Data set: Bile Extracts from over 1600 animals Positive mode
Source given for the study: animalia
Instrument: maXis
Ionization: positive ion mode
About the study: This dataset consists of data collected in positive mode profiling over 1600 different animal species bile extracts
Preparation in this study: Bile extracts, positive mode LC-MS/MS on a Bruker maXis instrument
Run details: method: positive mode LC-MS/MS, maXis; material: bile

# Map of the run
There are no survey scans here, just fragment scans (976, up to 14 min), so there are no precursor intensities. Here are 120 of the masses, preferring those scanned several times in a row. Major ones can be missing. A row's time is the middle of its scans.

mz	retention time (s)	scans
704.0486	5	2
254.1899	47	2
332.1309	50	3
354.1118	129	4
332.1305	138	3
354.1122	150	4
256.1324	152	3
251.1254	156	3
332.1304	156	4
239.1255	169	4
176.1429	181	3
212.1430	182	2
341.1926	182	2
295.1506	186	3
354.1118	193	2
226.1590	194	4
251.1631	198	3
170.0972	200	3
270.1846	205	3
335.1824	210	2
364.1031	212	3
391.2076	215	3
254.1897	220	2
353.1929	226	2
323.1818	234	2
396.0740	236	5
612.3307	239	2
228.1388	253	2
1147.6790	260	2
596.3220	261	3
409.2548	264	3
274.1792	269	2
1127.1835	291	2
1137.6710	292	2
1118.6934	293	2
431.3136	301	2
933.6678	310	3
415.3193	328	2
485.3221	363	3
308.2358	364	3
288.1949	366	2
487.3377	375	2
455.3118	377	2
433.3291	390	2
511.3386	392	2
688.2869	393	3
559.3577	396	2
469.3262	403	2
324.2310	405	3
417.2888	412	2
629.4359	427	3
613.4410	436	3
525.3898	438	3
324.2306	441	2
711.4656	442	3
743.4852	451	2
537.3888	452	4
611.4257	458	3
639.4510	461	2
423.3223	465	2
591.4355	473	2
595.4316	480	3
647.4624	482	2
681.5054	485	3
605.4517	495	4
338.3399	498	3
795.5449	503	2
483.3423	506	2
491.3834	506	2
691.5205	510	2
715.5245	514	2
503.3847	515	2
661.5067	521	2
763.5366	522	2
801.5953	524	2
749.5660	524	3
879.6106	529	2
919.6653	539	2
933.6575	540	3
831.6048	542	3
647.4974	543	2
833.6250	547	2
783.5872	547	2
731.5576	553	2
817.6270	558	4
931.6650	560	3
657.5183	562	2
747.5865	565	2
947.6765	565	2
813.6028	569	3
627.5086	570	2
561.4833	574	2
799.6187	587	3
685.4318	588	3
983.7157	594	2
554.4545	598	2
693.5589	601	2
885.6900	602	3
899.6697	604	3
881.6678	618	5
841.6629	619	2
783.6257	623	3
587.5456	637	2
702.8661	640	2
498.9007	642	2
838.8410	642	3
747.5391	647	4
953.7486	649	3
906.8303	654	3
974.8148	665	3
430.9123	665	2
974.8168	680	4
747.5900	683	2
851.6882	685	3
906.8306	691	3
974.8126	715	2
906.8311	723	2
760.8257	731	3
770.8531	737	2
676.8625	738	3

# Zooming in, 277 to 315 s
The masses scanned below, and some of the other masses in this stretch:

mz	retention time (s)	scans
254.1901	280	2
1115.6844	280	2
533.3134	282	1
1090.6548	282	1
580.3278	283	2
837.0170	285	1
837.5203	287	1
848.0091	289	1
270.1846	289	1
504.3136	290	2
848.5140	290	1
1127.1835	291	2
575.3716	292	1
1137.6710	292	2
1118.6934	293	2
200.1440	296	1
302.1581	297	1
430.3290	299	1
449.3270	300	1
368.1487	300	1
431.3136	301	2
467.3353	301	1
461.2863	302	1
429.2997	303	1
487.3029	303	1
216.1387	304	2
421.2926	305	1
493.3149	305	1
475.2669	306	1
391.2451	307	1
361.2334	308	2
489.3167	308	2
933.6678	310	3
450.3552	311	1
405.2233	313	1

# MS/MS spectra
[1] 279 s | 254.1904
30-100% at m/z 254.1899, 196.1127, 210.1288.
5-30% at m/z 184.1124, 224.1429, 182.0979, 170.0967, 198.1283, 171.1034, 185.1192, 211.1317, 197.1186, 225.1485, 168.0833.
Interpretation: Best ion formula, uncertain: C18H24N+. Confidence 0.70.
Assigned peaks:
254.1899 C18H24N+ (precursor)
224.1429 C16H18N+ loss of C2H6
210.1288 C15H16N+ loss of C3H8
198.1283 C14H16N+ loss of C4H8
196.1127 C14H14N+ loss of C4H10
184.1124 C13H14N+ loss of C5H10
182.0979 C13H12N+ loss of C5H12
170.0967 C12H12N+ loss of C6H12

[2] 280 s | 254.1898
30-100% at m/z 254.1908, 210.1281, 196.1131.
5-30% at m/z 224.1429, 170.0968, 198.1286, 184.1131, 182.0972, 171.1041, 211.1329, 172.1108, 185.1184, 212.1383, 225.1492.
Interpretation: Best ion formula, uncertain: C18H24N+. Confidence 0.70.
Assigned peaks:
254.1908 C18H24N+ (precursor)
224.1429 C16H18N+ loss of C2H6
210.1281 C15H16N+ loss of C3H8
198.1286 C14H16N+ loss of C4H8
196.1131 C14H14N+ loss of C4H10
184.1131 C13H14N+ loss of C5H10
182.0972 C13H12N+ loss of C5H12
172.1108 C12H14N+ loss of C6H10
170.0968 C12H12N+ loss of C6H12

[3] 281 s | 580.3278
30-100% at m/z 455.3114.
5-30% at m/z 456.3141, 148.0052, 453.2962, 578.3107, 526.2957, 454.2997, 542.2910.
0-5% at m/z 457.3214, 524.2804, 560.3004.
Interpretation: Ion C29H51NNaO7S+, likely [M+Na]+ of C29H51NO7S; structure open. Confidence 0.81. Class: Steroids and steroid derivatives.
Candidates for C29H51NO7S [M+Na]+, with the chance of each:
CC(CCCC(C)C1CCC2C3C(O)CC4CC(O)CCC4(C)C3CC(O)C12C)C(=O)NCCS(=O)(=O)O, p=0.06
CC(CCCC(C)C1C(O)CC2C3C(O)CC4CC(O)CCC4(C)C3CCC21C)C(=O)NCCS(=O)(=O)O (in silico), p=0.04
CC(CCC(O)C(C)C1CCC2C3CCC4CC(O)CCC4(C)C3CC(O)C12C)C(=O)NCCS(=O)(=O)O (in silico), p=0.03
not listed, p=0.87

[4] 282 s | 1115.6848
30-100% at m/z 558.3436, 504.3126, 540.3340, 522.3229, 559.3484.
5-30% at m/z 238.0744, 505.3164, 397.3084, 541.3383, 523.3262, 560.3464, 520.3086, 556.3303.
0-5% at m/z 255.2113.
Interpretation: Comes out with scan 3, and the two masses fit one molecule, C29H51NO7S, as [M+Na]+ there and [2M+H]+ here. That would make the ion C58H103N2O14S2+.

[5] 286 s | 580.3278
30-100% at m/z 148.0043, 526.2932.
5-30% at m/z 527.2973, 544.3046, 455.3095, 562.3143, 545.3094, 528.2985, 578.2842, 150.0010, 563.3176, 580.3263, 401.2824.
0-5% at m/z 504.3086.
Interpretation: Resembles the [M+Na]+ spectrum of Taurocholic acid (CC(CCC(=O)NCCS(=O)(=O)O)C1CCC2C3C(O)CC4CC(O)CCC4(C)C3CC(O)C12C, m/z 538.2809); the precursor differs by +C3H6. (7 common, 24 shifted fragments) Ion C29H51NNaO7S+, neutral C29H51NO7S. Treat the relationship as a lead only.
Assigned peaks:
580.3263 C29H51NNaO7S+ (precursor)
562.3143 C29H49NNaO6S+ loss of H2O
455.3095 C27H44NaO4+
148.0043 C2H7NNaO3S+

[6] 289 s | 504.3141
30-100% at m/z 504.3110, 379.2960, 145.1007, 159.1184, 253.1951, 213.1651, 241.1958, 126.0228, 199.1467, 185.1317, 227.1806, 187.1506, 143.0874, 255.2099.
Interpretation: Precursor ion composition C29H46NO4S+; no structure assigned.
Assigned peaks:
504.3110 C29H46NO4S+ (precursor)
379.2960 C27H39O+
255.2099 C19H27+
253.1951 C19H25+
199.1467 C15H19+
187.1506 C11H23S+
185.1317 C14H17+
159.1184 C9H19S+
145.1007 C11H13+
143.0874 C8H15S+
126.0228 C2H8NO3S+

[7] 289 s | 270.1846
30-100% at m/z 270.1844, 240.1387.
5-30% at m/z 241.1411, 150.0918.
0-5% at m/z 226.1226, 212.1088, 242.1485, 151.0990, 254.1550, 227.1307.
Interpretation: Ion formula C18H24NO+; adduct and structure open. Confidence 0.99.
Assigned peaks:
270.1844 C18H24NO+ (precursor)
240.1387 C16H18NO+ loss of C2H6
226.1226 C15H16NO+ loss of C3H8
150.0918 C9H12NO+

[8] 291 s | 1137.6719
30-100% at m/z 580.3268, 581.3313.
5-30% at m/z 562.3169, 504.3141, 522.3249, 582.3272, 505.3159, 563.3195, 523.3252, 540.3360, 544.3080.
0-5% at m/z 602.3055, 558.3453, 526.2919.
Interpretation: Best ion formula, uncertain: C58H102N2NaO14S2+. Some main peaks are unassigned, so the spectrum may be mixed.

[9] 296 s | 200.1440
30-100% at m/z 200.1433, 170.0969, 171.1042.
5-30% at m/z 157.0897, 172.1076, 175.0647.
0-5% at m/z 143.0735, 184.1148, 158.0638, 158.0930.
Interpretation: Ion C14H18N+, likely [M+H]+ of C14H17N; structure open. Confidence 0.98. Class: Quinolines and derivatives.
Assigned peaks:
200.1433 C14H18N+ (precursor)
170.0969 C12H12N+ loss of C2H6

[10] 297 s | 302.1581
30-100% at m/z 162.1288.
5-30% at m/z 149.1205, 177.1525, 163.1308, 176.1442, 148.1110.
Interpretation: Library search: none. Candidate ion formulas, none certain: C14H24NO6+ 0.60. Under C14H24NO6+: fragment formulas: 176.1442 C12H18N+, 162.1288 C11H16N+.

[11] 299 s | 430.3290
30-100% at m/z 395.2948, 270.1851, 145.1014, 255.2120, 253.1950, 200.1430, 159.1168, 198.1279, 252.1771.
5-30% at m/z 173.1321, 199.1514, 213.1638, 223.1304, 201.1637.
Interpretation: Best ion formula, uncertain: C27H44NO3+. Confidence 0.81.
Assigned peaks:
395.2948 C27H39O2+ loss of H2O + NH3
270.1851 C18H24NO+
255.2120 C19H27+
253.1950 C19H25+
223.1304 C13H19O3+
213.1638 C16H21+
201.1637 C15H21+
200.1430 C14H18N+
198.1279 C14H16N+
173.1321 C13H17+
159.1168 C12H15+
145.1014 C11H13+

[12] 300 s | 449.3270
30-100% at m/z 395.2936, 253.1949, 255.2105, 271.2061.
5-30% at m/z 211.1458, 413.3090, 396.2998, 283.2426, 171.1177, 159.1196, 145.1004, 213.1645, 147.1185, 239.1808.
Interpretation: Best ion formula, uncertain: C27H45O5+. Confidence 0.88.
Assigned peaks:
395.2936 C27H39O2+ loss of 3 H2O
283.2426 C21H31+
271.2061 C19H27O+
255.2105 C19H27+
239.1808 C18H23+
213.1645 C16H21+
211.1458 C16H19+
171.1177 C13H15+
145.1004 C11H13+

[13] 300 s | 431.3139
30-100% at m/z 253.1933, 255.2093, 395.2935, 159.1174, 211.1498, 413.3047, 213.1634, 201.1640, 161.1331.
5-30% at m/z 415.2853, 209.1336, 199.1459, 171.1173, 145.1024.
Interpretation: Ion formula C27H43O4+; adduct and structure open. Confidence 1.00. Class: Steroids and steroid derivatives.
Assigned peaks:
415.2853 C26H39O4+ loss of CH4
413.3047 C27H41O3+ loss of H2O
395.2935 C27H39O2+ loss of 2 H2O
255.2093 C19H27+
253.1933 C19H25+
213.1634 C16H21+
211.1498 C16H19+
209.1336 C16H17+
201.1640 C15H21+
199.1459 C15H19+
171.1173 C13H15+
161.1331 C12H17+
159.1174 C12H15+
145.1024 C11H13+

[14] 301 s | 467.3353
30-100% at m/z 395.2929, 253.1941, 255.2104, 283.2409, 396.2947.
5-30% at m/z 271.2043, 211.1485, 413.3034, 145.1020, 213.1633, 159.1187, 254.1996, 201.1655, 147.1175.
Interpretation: Ion C27H47O6+, likely [M+H]+ of C27H46O6; structure open. Confidence 0.97.
Candidates for C27H46O6 [M+H]+, with the chance of each:
CC(CCC(O)C(C)C1CCC2C3C(O)CC4CC(O)CCC4(C)C3CC(O)C12C)C(=O)O, p=0.15
CC(CCC(O)C(C)C1C(O)CC2C3C(O)CC4CC(O)CCC4(C)C3CCC21C)C(=O)O, p=0.11
CC(CCC(O)C(C)C1CC(O)C2C3C(O)CC4CC(O)CCC4(C)C3CCC12C)C(=O)O, p=0.05
CC(CCC(O)C(C)C(=O)O)C1C(O)CC2C3C(O)CC4CC(O)CCC4(C)C3CCC21C, p=0.03
CC(CCC(O)C(C)C(=O)O)C1CCC2C3C(O)CC4CC(O)CCC4(C)C3CC(O)C12C, p=0.03
not listed, p=0.63
Assigned peaks:
413.3034 C27H41O3+ loss of 3 H2O
395.2929 C27H39O2+
255.2104 C19H27+
253.1941 C19H25+
213.1633 C16H21+
211.1485 C16H19+
147.1175 C11H15+
145.1020 C11H13+

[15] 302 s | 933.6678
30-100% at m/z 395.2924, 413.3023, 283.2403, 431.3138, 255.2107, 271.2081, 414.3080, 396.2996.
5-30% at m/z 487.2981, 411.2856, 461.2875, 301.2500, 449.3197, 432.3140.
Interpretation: Ion formula C54H93O12+; adduct and structure open. Confidence 1.00.
Candidates for C27H46O6 [2M+H]+, with the chance of each:
CC(CCC(O)C(C)C1C(O)CC2C3C(O)CC4CC(O)CCC4(C)C3CCC21C)C(=O)O, p=0.28
CC(CCC(O)C(C)C1CC(O)C2C3C(O)CC4CC(O)CCC4(C)C3CCC12C)C(=O)O, p=0.08
CC(CCC(O)C(C)C1CCC2C3C(O)CC4CC(O)CCC4(C)C3CC(O)C12C)C(=O)O, p=0.07
not listed, p=0.57
Assigned peaks:
487.2981 C36H39O+
449.3197 C34H41+
431.3138 C27H43O4+
413.3023 C27H41O3+
411.2856 C27H39O3+
395.2924 C27H39O2+
301.2500 C21H33O+
283.2403 C21H31+
255.2107 C19H27+

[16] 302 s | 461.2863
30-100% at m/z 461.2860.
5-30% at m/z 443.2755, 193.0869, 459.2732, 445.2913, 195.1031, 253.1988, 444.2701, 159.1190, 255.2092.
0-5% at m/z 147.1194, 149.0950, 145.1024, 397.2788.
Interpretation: Ion C25H42NaO6+, likely [M+Na]+ of C25H42O6; structure open. Confidence 0.84. Class: Steroids and steroid derivatives. This ion alone may not settle the call.
Assigned peaks:
461.2860 C25H42NaO6+ (precursor)
443.2755 C25H40NaO5+ loss of H2O
195.1031 C11H15O3+
193.0869 C11H13O3+
145.1024 C11H13+

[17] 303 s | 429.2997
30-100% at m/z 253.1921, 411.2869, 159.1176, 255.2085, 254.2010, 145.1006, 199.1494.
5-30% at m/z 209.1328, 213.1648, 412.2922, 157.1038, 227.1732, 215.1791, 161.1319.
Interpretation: Ion formula C27H41O4+; adduct and structure open. Confidence 1.00.
Assigned peaks:
411.2869 C27H39O3+ loss of H2O
255.2085 C19H27+
215.1791 C16H23+
213.1648 C16H21+
209.1328 C16H17+
199.1494 C15H19+
161.1319 C12H17+
159.1176 C12H15+
145.1006 C11H13+

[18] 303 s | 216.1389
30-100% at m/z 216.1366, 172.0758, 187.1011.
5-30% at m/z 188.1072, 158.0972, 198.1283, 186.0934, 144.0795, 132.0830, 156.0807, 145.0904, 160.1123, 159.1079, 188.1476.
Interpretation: Ion C14H18NO+, likely [M+H]+ of C14H17NO; structure open. A better scan would help confirm this. Confidence 0.86.
Assigned peaks:
216.1366 C14H18NO+ (precursor)
198.1283 C14H16N+ loss of H2O
188.1072 C12H14NO+ loss of C2H4
172.0758 C11H10NO+ loss of C3H8
160.1123 C11H14N+ loss of C3H4O
158.0972 C11H12N+ loss of C3H6O
156.0807 C11H10N+ loss of C3H8O
144.0795 C10H10N+ loss of C4H8O

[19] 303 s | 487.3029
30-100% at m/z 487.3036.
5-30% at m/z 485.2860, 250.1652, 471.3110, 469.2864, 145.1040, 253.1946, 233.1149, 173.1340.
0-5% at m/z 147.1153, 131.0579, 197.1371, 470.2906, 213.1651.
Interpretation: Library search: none. Formula: undetermined.

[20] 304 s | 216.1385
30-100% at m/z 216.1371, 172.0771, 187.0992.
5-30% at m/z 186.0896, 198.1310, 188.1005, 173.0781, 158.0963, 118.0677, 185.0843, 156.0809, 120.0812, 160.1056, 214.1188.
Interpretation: Ion C14H18NO+, likely [M+H]+ of C14H17NO; structure open. Confidence 0.71.
Assigned peaks:
216.1371 C14H18NO+ (precursor)
186.0896 C12H12NO+ loss of C2H6
172.0771 C11H10NO+ loss of C3H8
158.0963 C11H12N+ loss of C3H6O
156.0809 C11H10N+ loss of C3H8O
120.0812 C8H10N+ loss of C6H8O

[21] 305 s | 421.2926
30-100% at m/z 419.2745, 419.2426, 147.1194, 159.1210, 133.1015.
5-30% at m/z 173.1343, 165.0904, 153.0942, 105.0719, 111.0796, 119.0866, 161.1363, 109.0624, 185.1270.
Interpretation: Best ion formula, uncertain: C25H41O5+. Some main peaks are unassigned, so the spectrum may be mixed.

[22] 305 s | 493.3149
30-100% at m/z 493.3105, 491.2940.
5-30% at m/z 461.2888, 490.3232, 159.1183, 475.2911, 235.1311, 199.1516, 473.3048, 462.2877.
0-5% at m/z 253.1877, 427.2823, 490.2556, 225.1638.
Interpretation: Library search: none. Formula: undetermined. Neutral losses: CH4O to 461.2888.

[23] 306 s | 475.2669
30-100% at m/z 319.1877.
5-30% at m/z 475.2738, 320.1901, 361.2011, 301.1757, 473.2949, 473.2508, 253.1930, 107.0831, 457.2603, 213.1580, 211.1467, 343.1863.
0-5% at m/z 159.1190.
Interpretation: Best ion formula, uncertain: C27H39O7+. Confidence 0.55.
Assigned peaks:
475.2738 C27H39O7+ (precursor)
457.2603 C27H37O6+ loss of H2O
361.2011 C21H29O5+
319.1877 C19H27O4+
253.1930 C19H25+
211.1467 C16H19+

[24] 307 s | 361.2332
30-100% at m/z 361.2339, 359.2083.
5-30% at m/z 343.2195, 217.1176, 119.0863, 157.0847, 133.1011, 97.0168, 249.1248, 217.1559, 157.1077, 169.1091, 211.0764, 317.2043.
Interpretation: Best ion formula, uncertain: C20H34NaO4+. This ion alone may not settle the call.

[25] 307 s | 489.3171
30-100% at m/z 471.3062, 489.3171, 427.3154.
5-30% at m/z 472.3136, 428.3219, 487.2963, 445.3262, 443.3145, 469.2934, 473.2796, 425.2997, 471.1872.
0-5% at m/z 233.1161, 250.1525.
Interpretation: Ion C27H46NaO6+, likely [M+Na]+ of C27H46O6; structure open. Confidence 0.94.
Candidates for C27H46O6 [M+Na]+, with the chance of each:
CC(CCC(O)C(C)C(=O)O)C1CCC2C3C(O)CC4CC(O)CCC4(C)C3CC(O)C12C, p=0.07
CC(CCCC(C)(O)C(=O)O)C1CCC2C3C(O)CC4CC(O)CCC4(C)C3CC(O)C12C, p=0.05
not listed, p=0.88
Assigned peaks:
489.3171 C27H46NaO6+ (precursor)
471.3062 C27H44NaO5+ loss of H2O
445.3262 C26H46NaO4+ loss of CO2
443.3145 C26H44NaO4+ loss of CH2O2
427.3154 C26H44NaO3+ loss of CH2O3
425.2997 C26H42NaO3+ loss of CH2O2 + H2O

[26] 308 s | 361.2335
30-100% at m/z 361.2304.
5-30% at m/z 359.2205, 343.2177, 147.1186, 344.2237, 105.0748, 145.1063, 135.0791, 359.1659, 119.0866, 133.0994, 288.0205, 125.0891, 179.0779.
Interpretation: Best ion formula, uncertain: C20H34NaO4+. This ion alone may not settle the call.

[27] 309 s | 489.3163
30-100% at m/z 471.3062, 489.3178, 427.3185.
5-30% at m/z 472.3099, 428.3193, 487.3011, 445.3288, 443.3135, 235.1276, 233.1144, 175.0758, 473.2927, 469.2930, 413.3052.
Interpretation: Ion C27H46NaO6+, likely [M+Na]+ of C27H46O6; structure open. Confidence 0.94.
Candidates for C27H46O6 [M+Na]+, with the chance of each:
CC(CCC(O)C(C)C(=O)O)C1CCC2C3C(O)CC4CC(O)CCC4(C)C3CC(O)C12C, p=0.07
CC(CCCC(C)(O)C(=O)O)C1CCC2C3C(O)CC4CC(O)CCC4(C)C3CC(O)C12C, p=0.05
not listed, p=0.88
Assigned peaks:
489.3178 C27H46NaO6+ (precursor)
471.3062 C27H44NaO5+ loss of H2O
445.3288 C26H46NaO4+ loss of CO2
443.3135 C26H44NaO4+ loss of CH2O2
427.3185 C26H44NaO3+ loss of CH2O3
233.1144 C12H18NaO3+
175.0758 C11H11O2+

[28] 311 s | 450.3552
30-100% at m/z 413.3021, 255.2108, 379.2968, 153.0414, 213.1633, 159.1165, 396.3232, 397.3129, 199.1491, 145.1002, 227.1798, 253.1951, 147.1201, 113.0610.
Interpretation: Ion formula C27H48NO4+; adduct and structure open. A better scan would help confirm this. Confidence 0.95.
Assigned peaks:
397.3129 C27H41O2+ loss of 2 H2O + NH3
396.3232 C27H42NO+ loss of 3 H2O
379.2968 C27H39O+
227.1798 C17H23+
213.1633 C16H21+
199.1491 C15H19+
159.1165 C12H15+
145.1002 C11H13+
113.0610 C6H9O2+

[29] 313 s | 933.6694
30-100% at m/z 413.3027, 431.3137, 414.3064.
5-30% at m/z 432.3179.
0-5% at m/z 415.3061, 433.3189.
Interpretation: Ion formula C54H93O12+; adduct and structure open. Confidence 0.99. Class: Steroids and steroid derivatives.
Assigned peaks:
431.3137 C27H43O4+
413.3027 C27H41O3+

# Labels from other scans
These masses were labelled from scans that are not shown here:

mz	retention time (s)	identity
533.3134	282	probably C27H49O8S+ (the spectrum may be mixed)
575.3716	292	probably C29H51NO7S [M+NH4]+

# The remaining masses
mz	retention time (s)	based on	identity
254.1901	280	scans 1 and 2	tentatively C18H24N+
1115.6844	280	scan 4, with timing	probably [2M+H]+ of the molecule that gives 580.3278 (C29H51NO7S)
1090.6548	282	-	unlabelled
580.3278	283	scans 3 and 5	probably C29H51NO7S [M+Na]+
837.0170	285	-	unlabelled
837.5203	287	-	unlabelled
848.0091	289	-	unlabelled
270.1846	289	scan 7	C18H24NO+
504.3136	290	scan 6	C29H46NO4S+
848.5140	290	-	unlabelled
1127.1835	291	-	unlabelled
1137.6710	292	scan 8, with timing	probably [2M+Na]+ of the molecule that gives 575.3716 (C29H51NO7S)
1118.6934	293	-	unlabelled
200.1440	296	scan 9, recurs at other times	probably C14H17N [M+H]+ (perhaps background, or a peak's tail)
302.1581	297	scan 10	unlabelled
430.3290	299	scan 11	tentatively C27H44NO3+
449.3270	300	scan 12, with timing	probably [M+H-H2O]+ of the molecule that gives 467.3353 (C27H46O6)
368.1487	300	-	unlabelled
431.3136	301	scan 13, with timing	probably [M+H-2H2O]+ of the molecule that gives 467.3353 (C27H46O6)
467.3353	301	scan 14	probably C27H46O6 [M+H]+
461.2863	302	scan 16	probably C25H42O6 [M+Na]+
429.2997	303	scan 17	C27H41O4+
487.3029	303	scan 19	unlabelled
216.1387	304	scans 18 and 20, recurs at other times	probably C14H17NO [M+H]+ (perhaps background, or a peak's tail)
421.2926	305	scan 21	tentatively C25H41O5+ (the spectrum may be mixed)
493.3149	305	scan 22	unlabelled
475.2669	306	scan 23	tentatively C27H39O7+
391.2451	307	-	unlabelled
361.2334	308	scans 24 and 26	tentatively C20H34NaO4+
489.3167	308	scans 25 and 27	probably C27H46O6 [M+Na]+
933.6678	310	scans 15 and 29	C54H93O12+
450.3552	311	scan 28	probably C27H48NO4+
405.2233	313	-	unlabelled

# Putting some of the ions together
- At 283 s, 2 masses probably come from one molecule, C29H51NO7S: 580.3278 [M+Na]+ and 1115.6844 [2M+H]+.
- At 292 s, 2 masses probably come from one molecule, C29H51NO7S: 575.3716 [M+NH4]+ and 1137.6710 [2M+Na]+.
- At 301 s, 3 masses probably come from one molecule, C27H46O6: 467.3353 [M+H]+, 449.3270 [M+H-H2O]+ and 431.3136 [M+H-2H2O]+.